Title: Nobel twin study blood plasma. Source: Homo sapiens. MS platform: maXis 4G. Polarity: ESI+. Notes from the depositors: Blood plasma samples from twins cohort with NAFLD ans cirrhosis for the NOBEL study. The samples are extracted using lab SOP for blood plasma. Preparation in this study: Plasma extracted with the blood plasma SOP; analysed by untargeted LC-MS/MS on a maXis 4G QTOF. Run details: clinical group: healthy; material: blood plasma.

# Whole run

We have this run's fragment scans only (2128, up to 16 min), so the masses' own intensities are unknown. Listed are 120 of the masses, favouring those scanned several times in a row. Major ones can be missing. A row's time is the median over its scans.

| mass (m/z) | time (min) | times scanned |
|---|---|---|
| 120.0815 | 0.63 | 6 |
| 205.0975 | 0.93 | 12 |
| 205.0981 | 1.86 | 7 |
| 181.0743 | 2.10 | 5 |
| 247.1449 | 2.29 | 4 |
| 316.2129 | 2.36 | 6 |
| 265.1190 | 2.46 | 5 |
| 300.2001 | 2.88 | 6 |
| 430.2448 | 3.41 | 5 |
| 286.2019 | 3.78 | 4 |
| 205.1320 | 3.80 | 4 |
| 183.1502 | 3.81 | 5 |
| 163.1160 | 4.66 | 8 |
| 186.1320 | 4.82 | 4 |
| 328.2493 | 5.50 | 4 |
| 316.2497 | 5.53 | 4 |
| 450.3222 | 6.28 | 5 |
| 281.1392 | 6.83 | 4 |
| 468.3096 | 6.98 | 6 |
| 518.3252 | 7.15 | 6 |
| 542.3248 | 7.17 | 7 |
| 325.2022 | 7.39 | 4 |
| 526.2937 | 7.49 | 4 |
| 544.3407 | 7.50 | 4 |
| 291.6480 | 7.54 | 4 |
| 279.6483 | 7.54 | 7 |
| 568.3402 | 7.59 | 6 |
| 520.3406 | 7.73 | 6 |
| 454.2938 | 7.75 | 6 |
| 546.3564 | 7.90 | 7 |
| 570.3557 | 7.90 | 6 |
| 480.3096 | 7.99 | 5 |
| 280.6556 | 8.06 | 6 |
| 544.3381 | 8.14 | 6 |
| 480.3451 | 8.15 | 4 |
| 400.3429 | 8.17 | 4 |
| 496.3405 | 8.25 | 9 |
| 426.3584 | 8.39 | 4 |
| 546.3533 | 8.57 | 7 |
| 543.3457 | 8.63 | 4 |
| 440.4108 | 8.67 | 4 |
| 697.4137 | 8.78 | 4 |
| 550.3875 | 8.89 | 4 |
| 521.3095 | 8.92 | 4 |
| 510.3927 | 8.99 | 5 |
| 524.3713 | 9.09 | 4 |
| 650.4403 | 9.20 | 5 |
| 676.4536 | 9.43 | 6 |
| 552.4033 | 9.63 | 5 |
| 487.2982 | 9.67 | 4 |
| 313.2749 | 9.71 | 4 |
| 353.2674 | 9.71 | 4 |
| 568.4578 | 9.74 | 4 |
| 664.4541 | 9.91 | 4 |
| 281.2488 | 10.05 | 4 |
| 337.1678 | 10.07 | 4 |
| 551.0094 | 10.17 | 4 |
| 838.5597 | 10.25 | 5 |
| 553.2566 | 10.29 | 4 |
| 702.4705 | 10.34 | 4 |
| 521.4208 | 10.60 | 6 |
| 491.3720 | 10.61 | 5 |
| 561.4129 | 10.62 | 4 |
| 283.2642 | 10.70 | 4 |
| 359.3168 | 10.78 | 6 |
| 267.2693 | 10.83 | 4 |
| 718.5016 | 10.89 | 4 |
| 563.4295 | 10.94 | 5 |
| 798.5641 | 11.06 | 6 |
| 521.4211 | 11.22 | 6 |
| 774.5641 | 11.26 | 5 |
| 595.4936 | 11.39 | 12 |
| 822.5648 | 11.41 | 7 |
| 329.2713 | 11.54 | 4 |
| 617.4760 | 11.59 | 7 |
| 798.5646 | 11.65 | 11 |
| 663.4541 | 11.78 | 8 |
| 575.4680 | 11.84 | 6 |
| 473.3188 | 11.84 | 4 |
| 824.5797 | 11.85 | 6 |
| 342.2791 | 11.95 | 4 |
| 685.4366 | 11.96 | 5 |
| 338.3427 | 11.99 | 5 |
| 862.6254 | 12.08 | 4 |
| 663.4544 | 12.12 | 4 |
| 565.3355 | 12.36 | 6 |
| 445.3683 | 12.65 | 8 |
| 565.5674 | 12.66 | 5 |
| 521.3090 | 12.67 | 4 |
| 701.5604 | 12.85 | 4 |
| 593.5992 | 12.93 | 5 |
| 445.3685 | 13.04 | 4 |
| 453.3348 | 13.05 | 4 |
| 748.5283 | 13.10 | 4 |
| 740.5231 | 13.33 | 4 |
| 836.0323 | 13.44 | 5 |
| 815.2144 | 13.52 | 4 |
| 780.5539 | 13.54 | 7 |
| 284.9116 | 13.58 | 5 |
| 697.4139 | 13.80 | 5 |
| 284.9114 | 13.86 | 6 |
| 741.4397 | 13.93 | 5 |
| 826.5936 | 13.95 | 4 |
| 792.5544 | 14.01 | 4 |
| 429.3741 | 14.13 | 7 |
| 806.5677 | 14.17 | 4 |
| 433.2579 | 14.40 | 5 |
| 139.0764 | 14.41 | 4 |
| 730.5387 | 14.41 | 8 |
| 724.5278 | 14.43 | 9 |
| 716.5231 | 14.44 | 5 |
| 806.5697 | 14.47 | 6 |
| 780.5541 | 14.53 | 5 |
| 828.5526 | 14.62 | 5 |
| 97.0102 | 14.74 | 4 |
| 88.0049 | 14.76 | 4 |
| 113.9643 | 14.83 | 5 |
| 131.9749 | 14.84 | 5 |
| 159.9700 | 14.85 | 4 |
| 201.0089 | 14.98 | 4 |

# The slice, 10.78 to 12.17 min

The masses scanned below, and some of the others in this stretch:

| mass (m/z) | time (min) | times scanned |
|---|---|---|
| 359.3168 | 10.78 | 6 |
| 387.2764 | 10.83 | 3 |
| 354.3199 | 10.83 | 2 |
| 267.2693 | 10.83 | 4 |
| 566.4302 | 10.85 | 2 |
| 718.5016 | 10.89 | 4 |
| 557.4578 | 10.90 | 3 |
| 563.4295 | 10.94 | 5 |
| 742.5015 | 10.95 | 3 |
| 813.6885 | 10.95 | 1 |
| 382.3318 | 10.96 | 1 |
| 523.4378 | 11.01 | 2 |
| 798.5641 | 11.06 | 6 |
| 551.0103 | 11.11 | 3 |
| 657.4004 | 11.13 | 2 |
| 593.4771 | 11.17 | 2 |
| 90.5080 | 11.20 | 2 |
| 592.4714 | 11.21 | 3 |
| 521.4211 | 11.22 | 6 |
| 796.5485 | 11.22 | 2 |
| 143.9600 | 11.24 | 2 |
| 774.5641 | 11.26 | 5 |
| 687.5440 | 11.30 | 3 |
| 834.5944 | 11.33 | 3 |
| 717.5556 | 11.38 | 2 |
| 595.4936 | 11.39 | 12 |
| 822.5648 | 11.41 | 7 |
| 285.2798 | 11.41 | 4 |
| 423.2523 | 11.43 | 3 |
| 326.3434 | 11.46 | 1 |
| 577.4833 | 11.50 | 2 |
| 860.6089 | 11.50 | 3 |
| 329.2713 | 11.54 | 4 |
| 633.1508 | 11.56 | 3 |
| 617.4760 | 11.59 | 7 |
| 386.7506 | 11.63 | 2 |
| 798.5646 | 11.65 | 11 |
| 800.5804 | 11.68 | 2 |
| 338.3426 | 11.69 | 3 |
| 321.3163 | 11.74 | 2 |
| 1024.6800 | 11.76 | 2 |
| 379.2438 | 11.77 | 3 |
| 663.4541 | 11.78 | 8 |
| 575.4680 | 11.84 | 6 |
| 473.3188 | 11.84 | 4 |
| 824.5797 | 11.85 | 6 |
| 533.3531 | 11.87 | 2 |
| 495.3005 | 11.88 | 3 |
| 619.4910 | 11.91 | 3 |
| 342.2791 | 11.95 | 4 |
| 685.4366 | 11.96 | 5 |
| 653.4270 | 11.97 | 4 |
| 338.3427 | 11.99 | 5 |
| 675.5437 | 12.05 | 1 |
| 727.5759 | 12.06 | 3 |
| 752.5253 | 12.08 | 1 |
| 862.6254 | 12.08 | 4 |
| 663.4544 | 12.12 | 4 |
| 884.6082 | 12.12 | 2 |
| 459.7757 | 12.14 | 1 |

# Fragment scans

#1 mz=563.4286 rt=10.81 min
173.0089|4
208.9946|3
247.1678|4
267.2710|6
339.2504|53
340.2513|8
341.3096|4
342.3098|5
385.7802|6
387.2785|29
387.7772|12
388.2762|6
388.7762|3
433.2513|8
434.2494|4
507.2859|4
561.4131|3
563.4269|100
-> Ion formula probably C32H60NaO6+. A better scan would help confirm this.

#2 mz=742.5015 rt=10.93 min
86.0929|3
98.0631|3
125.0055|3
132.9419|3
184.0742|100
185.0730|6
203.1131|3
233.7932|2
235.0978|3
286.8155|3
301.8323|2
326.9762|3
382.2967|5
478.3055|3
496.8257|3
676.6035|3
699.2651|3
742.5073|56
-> Probably PC 32:4;O, C40H72NO9P, as [M+H]+.
Fragment ions: 184.0742 C5H15NO4P+; 382.2967 C22H40NO4+; 742.5073 precursor

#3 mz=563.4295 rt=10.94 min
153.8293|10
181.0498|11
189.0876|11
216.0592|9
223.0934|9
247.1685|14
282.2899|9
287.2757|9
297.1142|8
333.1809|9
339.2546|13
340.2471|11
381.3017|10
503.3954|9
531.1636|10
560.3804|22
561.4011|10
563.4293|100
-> Ion formula probably C32H60NaO6+. A better scan would help confirm this.

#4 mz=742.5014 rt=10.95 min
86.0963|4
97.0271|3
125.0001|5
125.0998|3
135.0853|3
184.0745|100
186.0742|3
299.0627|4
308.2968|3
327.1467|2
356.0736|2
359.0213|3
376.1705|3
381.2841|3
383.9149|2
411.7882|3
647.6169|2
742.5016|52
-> Probably PC 32:4;O, C40H72NO9P, as [M+H]+.
Fragment ions: 86.0963 C5H12N+; 125.0001 C2H6O4P+; 184.0745 C5H15NO4P+; 742.5016 precursor

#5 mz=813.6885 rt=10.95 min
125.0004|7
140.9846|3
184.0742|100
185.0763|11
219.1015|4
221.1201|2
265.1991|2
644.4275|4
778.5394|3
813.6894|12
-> Lipid: SM 42:2;O2 (C47H93N2O6P, [M+H]+).
Fragment ions: 125.0004 C2H6O4P+; 184.0742 C5H15NO4P+; 813.6894 precursor

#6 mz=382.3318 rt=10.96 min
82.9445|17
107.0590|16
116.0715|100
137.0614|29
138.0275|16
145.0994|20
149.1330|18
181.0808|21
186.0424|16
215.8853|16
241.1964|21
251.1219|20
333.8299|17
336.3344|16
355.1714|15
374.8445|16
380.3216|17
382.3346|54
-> Ion C23H44NO3+, likely [M+H]+ of C23H43NO3; structure open. Some main peaks are unassigned, so the spectrum may be mixed.

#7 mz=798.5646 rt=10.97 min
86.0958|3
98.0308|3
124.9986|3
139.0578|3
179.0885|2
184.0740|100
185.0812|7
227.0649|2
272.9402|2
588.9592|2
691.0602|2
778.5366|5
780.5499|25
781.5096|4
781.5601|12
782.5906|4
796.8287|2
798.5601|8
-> Probably PC 36:4;O, C44H80NO9P, as [M+H]+. Another ion of the same compound would help confirm this.
Fragment ions: 184.0740 C5H15NO4P+; 185.0812 C9H13O4+; 798.5601 precursor

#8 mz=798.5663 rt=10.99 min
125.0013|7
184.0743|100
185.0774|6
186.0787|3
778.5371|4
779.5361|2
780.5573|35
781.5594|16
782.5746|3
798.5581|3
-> Probably PC 36:4;O, C44H80NO9P, as [M+H]+. Another ion of the same compound would help confirm this.
Fragment ions: 125.0013 C2H6O4P+; 184.0743 C5H15NO4P+; 780.5573 C44H79NO8P+ loss of H2O

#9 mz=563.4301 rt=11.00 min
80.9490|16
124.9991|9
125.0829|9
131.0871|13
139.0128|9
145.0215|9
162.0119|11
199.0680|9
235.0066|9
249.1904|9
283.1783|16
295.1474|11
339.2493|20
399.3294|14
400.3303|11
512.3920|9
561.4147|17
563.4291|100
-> Ion formula probably C32H60NaO6+. A better scan would help confirm this.

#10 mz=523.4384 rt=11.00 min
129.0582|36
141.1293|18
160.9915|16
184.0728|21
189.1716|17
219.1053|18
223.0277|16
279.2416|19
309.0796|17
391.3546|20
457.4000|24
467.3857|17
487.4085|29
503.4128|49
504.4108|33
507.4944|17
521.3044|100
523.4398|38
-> Ion formula probably C32H59O5+. A better scan would help confirm this. Some main peaks are unassigned, so the spectrum may be mixed.

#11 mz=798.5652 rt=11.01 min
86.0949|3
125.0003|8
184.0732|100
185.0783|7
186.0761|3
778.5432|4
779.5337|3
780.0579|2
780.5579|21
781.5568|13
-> [M+H]+ of PC 36:4;O, C44H80NO9P.
Fragment ions: 125.0003 C2H6O4P+; 184.0732 C5H15NO4P+; 780.5579 C44H79NO8P+ loss of H2O

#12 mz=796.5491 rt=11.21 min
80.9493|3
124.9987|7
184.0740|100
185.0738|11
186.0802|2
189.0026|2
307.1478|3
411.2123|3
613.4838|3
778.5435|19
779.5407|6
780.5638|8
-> Composition C42H80NNaO9P+; not identified further. Another ion of the same compound would help confirm this.
Fragment ions: 778.5435 C42H78NNaO8P+ loss of H2O

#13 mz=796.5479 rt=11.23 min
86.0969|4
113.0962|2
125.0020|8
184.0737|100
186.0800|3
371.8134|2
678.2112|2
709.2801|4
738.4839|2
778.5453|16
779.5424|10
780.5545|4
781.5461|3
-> Composition C42H80NNaO9P+; not identified further. Likely class: Glycerophospholipids. Another ion of the same compound would help confirm this.
Fragment ions: 86.0969 C5H12N+

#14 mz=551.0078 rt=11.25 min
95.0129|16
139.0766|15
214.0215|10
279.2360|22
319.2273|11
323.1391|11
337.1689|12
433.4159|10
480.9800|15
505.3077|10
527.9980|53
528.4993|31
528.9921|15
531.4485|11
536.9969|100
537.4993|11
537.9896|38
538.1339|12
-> Fragments with one fitting formula: 139.0766 C8H11O2+, 95.0129 C5H3O2+.

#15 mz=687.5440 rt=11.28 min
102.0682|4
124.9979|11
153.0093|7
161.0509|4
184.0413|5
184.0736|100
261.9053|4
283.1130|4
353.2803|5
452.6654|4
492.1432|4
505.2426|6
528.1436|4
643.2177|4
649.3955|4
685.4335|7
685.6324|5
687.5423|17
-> [M+H]+ of SM 33:2;O2, C38H75N2O6P (rule-based lipid annotation).
Fragment ions: 124.9979 C4HN2O3+; 184.0736 C5H15NO4P+; 353.2803 C20H37N2O3+; 687.5423 precursor

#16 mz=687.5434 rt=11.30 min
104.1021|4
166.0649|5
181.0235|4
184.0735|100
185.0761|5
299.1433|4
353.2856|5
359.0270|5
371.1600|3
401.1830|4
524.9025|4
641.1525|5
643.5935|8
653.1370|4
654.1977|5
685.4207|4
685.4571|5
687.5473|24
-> sphingomyelin; SM 33:2;O2; C38H75N2O6P; [M+H]+.
Fragment ions: 166.0649 C12H8N+; 184.0735 C5H15NO4P+; 353.2856 C25H37O+; 687.5473 precursor

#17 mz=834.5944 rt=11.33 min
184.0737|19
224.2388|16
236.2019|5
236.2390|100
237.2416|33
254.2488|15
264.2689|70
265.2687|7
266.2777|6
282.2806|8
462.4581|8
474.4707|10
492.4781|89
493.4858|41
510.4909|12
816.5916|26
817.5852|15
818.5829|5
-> Ion C44H84NO13+, likely [M+H]+ of C44H83NO13; structure open. Likely class: Sphingolipids.
Fragment ions: 224.2388 C15H30N+; 236.2019 C15H26NO+; 236.2390 C16H30N+; 254.2488 C16H32NO+; 264.2689 C18H34N+; 282.2806 C18H36NO+; 474.4707 C32H60NO+; 492.4781 C32H62NO2+; 510.4909 C32H64NO3+

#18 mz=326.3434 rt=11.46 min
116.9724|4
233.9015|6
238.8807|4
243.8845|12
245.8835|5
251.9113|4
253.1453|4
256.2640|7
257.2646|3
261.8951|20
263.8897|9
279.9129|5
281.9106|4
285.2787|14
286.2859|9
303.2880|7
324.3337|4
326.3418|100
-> No confident match or formula.

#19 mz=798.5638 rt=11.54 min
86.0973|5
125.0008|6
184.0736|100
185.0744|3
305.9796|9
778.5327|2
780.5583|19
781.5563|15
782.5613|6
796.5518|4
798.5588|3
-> [M+H]+ of PC 36:4;O, C44H80NO9P.
Fragment ions: 86.0973 C5H12N+; 125.0008 C2H6O4P+; 184.0736 C5H15NO4P+; 780.5583 C44H79NO8P+ loss of H2O; 798.5588 precursor

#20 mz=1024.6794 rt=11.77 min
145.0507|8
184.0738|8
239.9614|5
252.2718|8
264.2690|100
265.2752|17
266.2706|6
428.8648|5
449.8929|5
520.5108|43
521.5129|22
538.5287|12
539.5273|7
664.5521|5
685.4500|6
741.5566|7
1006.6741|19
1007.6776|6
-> Ion C52H98NO18+, likely [M+H]+ of C52H97NO18; structure open. Likely class: Sphingolipids.
Fragment ions: 145.0507 C6H9O4+; 264.2690 C18H34N+; 664.5521 C40H74NO6+; 741.5566 C42H77O10+; 1006.6741 C52H96NO17+ loss of H2O
Chance of each structure for C52H97NO18 [M+H]+: CCCCCCCCCCCCCC=CC(O)C(COC1OC(CO)C(OC2OC(CO)C(OC3OC(CO)C(O)C(O)C3O)C(O)C2O)C(O)C1O)NC(=O)CCCCCCCCCCCCCCC (0.15); iGb3Cer d18:1/16:0, CCCCCCCCCCCCCC=CC(O)C(COC1OC(CO)C(OC2OC(CO)C(O)C(OC3OC(CO)C(O)C(O)C3O)C2O)C(O)C1O)NC(=O)CCCCCCCCCCCCCCC (0.14); CCCCCCCCCCCCCC=CC(O)C(COC1OC(COC2OC(COC3OC(CO)C(O)C(O)C3O)C(O)C(O)C2O)C(O)C(O)C1O)NC(=O)CCCCCCCCCCCCCCC (0.09); CCCCCCCCCCCCCCCCCCCCCCCCC=CC(O)C(COC1OC(CO)C(OC2OC(CO)C(OC3OC(CO)C(O)C(O)C3O)C(O)C2O)C(O)C1O)NC(=O)CCCC (0.03); something else (0.59)

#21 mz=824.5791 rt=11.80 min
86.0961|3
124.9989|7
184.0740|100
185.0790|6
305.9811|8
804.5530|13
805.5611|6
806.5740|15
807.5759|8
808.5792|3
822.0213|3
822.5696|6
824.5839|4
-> Ion C46H83NO9P+, likely [M+H]+ of C46H82NO9P; structure open. Likely class: Glycerophospholipids.
Fragment ions: 184.0740 C5H15NO4P+; 806.5740 C46H81NO8P+ loss of H2O; 824.5839 precursor

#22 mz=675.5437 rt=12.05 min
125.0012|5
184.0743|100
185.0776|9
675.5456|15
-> Level 3: SM 32:1;O2 | C37H75N2O6P | [M+H]+.
Fragment ions: 125.0012 C2H6O4P+; 184.0743 C5H15NO4P+; 675.5456 precursor

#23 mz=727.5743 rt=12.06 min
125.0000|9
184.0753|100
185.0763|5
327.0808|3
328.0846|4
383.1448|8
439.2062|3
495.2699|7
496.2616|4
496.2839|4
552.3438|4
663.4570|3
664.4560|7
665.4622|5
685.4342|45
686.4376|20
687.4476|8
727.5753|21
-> Level 3: SM 36:3;O2 | C41H79N2O6P | [M+H]+.
Fragment ions: 125.0000 C2H6O4P+; 727.5753 precursor

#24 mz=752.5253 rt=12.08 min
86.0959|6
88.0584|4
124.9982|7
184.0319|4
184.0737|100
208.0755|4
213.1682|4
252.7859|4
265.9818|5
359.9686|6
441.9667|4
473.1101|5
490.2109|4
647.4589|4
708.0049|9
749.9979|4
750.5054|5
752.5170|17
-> [M+H]+ of PC 34:5, C42H74NO8P (rule-based lipid annotation). Sum composition; the individual chains are not resolved.
Fragment ions: 86.0959 C5H12N+; 184.0737 C5H15NO4P+; 208.0755 C14H10NO+; 752.5170 precursor

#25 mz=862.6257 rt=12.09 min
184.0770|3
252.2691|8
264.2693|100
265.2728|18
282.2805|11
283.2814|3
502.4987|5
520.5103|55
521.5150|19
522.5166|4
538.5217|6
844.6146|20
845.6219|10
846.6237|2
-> [M+H]+ of Hex2Cer 18:1;O2/16:0, C46H87NO13; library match, given at the level the spectrum supports. (dihexosylceramide).
Fragment ions: 252.2691 C17H34N+; 264.2693 C18H34N+; 282.2805 C18H36NO+; 502.4987 C34H64NO+; 520.5103 C34H66NO2+; 538.5217 C34H68NO3+; 844.6146 C46H86NO12+ loss of H2O; 845.6219 C46H87NO12+•

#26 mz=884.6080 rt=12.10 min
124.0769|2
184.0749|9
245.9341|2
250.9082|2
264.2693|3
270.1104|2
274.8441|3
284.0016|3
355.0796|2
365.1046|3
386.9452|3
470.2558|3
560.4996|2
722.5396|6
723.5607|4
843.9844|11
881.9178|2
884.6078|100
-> Comes out with scan 25, and the two masses fit one molecule, C46H87NO13, as [M+H]+ there and [M+Na]+ here. From this scan alone: Fragments with one fitting formula: 124.0769 C7H10NO+.

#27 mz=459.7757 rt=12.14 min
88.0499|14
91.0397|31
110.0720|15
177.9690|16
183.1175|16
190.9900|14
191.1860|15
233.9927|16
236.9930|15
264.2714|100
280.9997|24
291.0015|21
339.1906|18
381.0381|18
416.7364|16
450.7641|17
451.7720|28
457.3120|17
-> Fragments with one fitting formula: 91.0397 C3H7O3+.

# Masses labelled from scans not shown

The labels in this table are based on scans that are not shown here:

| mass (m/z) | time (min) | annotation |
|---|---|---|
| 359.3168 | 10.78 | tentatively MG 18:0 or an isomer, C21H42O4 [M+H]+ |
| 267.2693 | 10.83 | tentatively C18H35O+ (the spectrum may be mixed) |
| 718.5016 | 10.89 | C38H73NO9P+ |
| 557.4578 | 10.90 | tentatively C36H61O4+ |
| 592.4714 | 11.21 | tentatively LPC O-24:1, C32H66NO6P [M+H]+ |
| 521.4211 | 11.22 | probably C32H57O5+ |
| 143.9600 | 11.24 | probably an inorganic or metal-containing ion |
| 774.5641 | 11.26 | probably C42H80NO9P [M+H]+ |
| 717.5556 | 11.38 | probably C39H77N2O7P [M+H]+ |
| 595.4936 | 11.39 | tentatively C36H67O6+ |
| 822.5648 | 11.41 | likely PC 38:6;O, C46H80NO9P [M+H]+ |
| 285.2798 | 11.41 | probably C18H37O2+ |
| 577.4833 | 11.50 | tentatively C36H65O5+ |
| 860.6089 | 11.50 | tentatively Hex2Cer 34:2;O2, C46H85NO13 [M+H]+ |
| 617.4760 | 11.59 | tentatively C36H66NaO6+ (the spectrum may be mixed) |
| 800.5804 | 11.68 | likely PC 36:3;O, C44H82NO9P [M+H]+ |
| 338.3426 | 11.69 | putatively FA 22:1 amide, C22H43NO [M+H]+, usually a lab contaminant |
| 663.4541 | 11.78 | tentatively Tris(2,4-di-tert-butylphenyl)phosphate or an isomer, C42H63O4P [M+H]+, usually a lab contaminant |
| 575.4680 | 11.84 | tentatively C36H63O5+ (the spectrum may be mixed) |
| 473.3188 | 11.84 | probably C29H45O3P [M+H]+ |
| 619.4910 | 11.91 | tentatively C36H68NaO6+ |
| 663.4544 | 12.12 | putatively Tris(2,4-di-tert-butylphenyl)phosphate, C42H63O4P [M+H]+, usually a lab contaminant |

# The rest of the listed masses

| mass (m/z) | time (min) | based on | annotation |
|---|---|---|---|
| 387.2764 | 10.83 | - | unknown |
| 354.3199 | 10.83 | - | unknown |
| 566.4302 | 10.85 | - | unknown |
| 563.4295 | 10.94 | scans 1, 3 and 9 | tentatively C32H60NaO6+ |
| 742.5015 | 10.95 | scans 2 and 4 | likely PC 32:4;O, C40H72NO9P [M+H]+ |
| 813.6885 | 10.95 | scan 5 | SM 42:2;O2, C47H93N2O6P [M+H]+ |
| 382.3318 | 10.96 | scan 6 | probably C23H43NO3 [M+H]+ (the spectrum may be mixed) |
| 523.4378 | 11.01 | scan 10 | tentatively C32H59O5+ (the spectrum may be mixed) |
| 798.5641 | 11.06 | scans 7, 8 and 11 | likely PC 36:4;O, C44H80NO9P [M+H]+ |
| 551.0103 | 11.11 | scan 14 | unknown |
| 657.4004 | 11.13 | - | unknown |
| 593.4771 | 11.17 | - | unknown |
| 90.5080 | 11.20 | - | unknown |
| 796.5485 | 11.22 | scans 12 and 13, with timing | probably [M+Na]+ of the molecule that gives 774.5641 (C42H80NO9P) |
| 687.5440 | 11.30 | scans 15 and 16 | SM 33:2;O2, C38H75N2O6P [M+H]+ |
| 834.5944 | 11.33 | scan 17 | probably C44H83NO13 [M+H]+ |
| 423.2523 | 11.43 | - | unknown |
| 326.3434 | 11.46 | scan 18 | unknown |
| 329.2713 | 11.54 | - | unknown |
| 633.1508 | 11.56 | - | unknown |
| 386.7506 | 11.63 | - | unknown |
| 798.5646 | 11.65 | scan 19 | PC 36:4;O, C44H80NO9P [M+H]+ |
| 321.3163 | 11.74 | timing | probably [M+H-NH3]+ of the molecule that gives 338.3426 (putatively FA 22:1 amide), usually a lab contaminant |
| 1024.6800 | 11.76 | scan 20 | probably C52H97NO18 [M+H]+ |
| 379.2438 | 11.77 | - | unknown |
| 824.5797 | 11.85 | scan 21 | probably C46H82NO9P [M+H]+ |
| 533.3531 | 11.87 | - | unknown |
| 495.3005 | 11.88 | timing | probably [M+Na]+ of the molecule that gives 473.3188 (C29H45O3P) |
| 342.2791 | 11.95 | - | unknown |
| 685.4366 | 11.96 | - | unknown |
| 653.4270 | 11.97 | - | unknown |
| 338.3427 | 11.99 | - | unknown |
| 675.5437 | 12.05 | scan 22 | SM 32:1;O2, C37H75N2O6P [M+H]+ |
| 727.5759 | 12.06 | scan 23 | SM 36:3;O2, C41H79N2O6P [M+H]+ |
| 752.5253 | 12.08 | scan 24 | PC 34:5, C42H74NO8P [M+H]+ |
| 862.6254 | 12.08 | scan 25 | putatively Hex2Cer 18:1;O2/16:0, C46H87NO13 [M+H]+ |
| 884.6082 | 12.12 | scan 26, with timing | probably [M+Na]+ of the molecule that gives 862.6254 (putatively Hex2Cer 18:1;O2/16:0) |
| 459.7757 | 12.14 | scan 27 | unknown |

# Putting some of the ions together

- At 11.26 min, 2 masses probably come from one molecule, C42H80NO9P: 774.5641 [M+H]+ and 796.5485 [M+Na]+.
- At 11.69 min, 2 masses probably come from one molecule, putatively FA 22:1 amide (C22H43NO), usually a lab contaminant: 338.3426 [M+H]+ and 321.3163 [M+H-NH3]+.
- At 11.84 min, 2 masses probably come from one molecule, C29H45O3P: 473.3188 [M+H]+ and 495.3005 [M+Na]+.
- At 12.08 min, 2 masses probably come from one molecule, putatively Hex2Cer 18:1;O2/16:0 (C46H87NO13): 862.6254 [M+H]+ and 884.6082 [M+Na]+.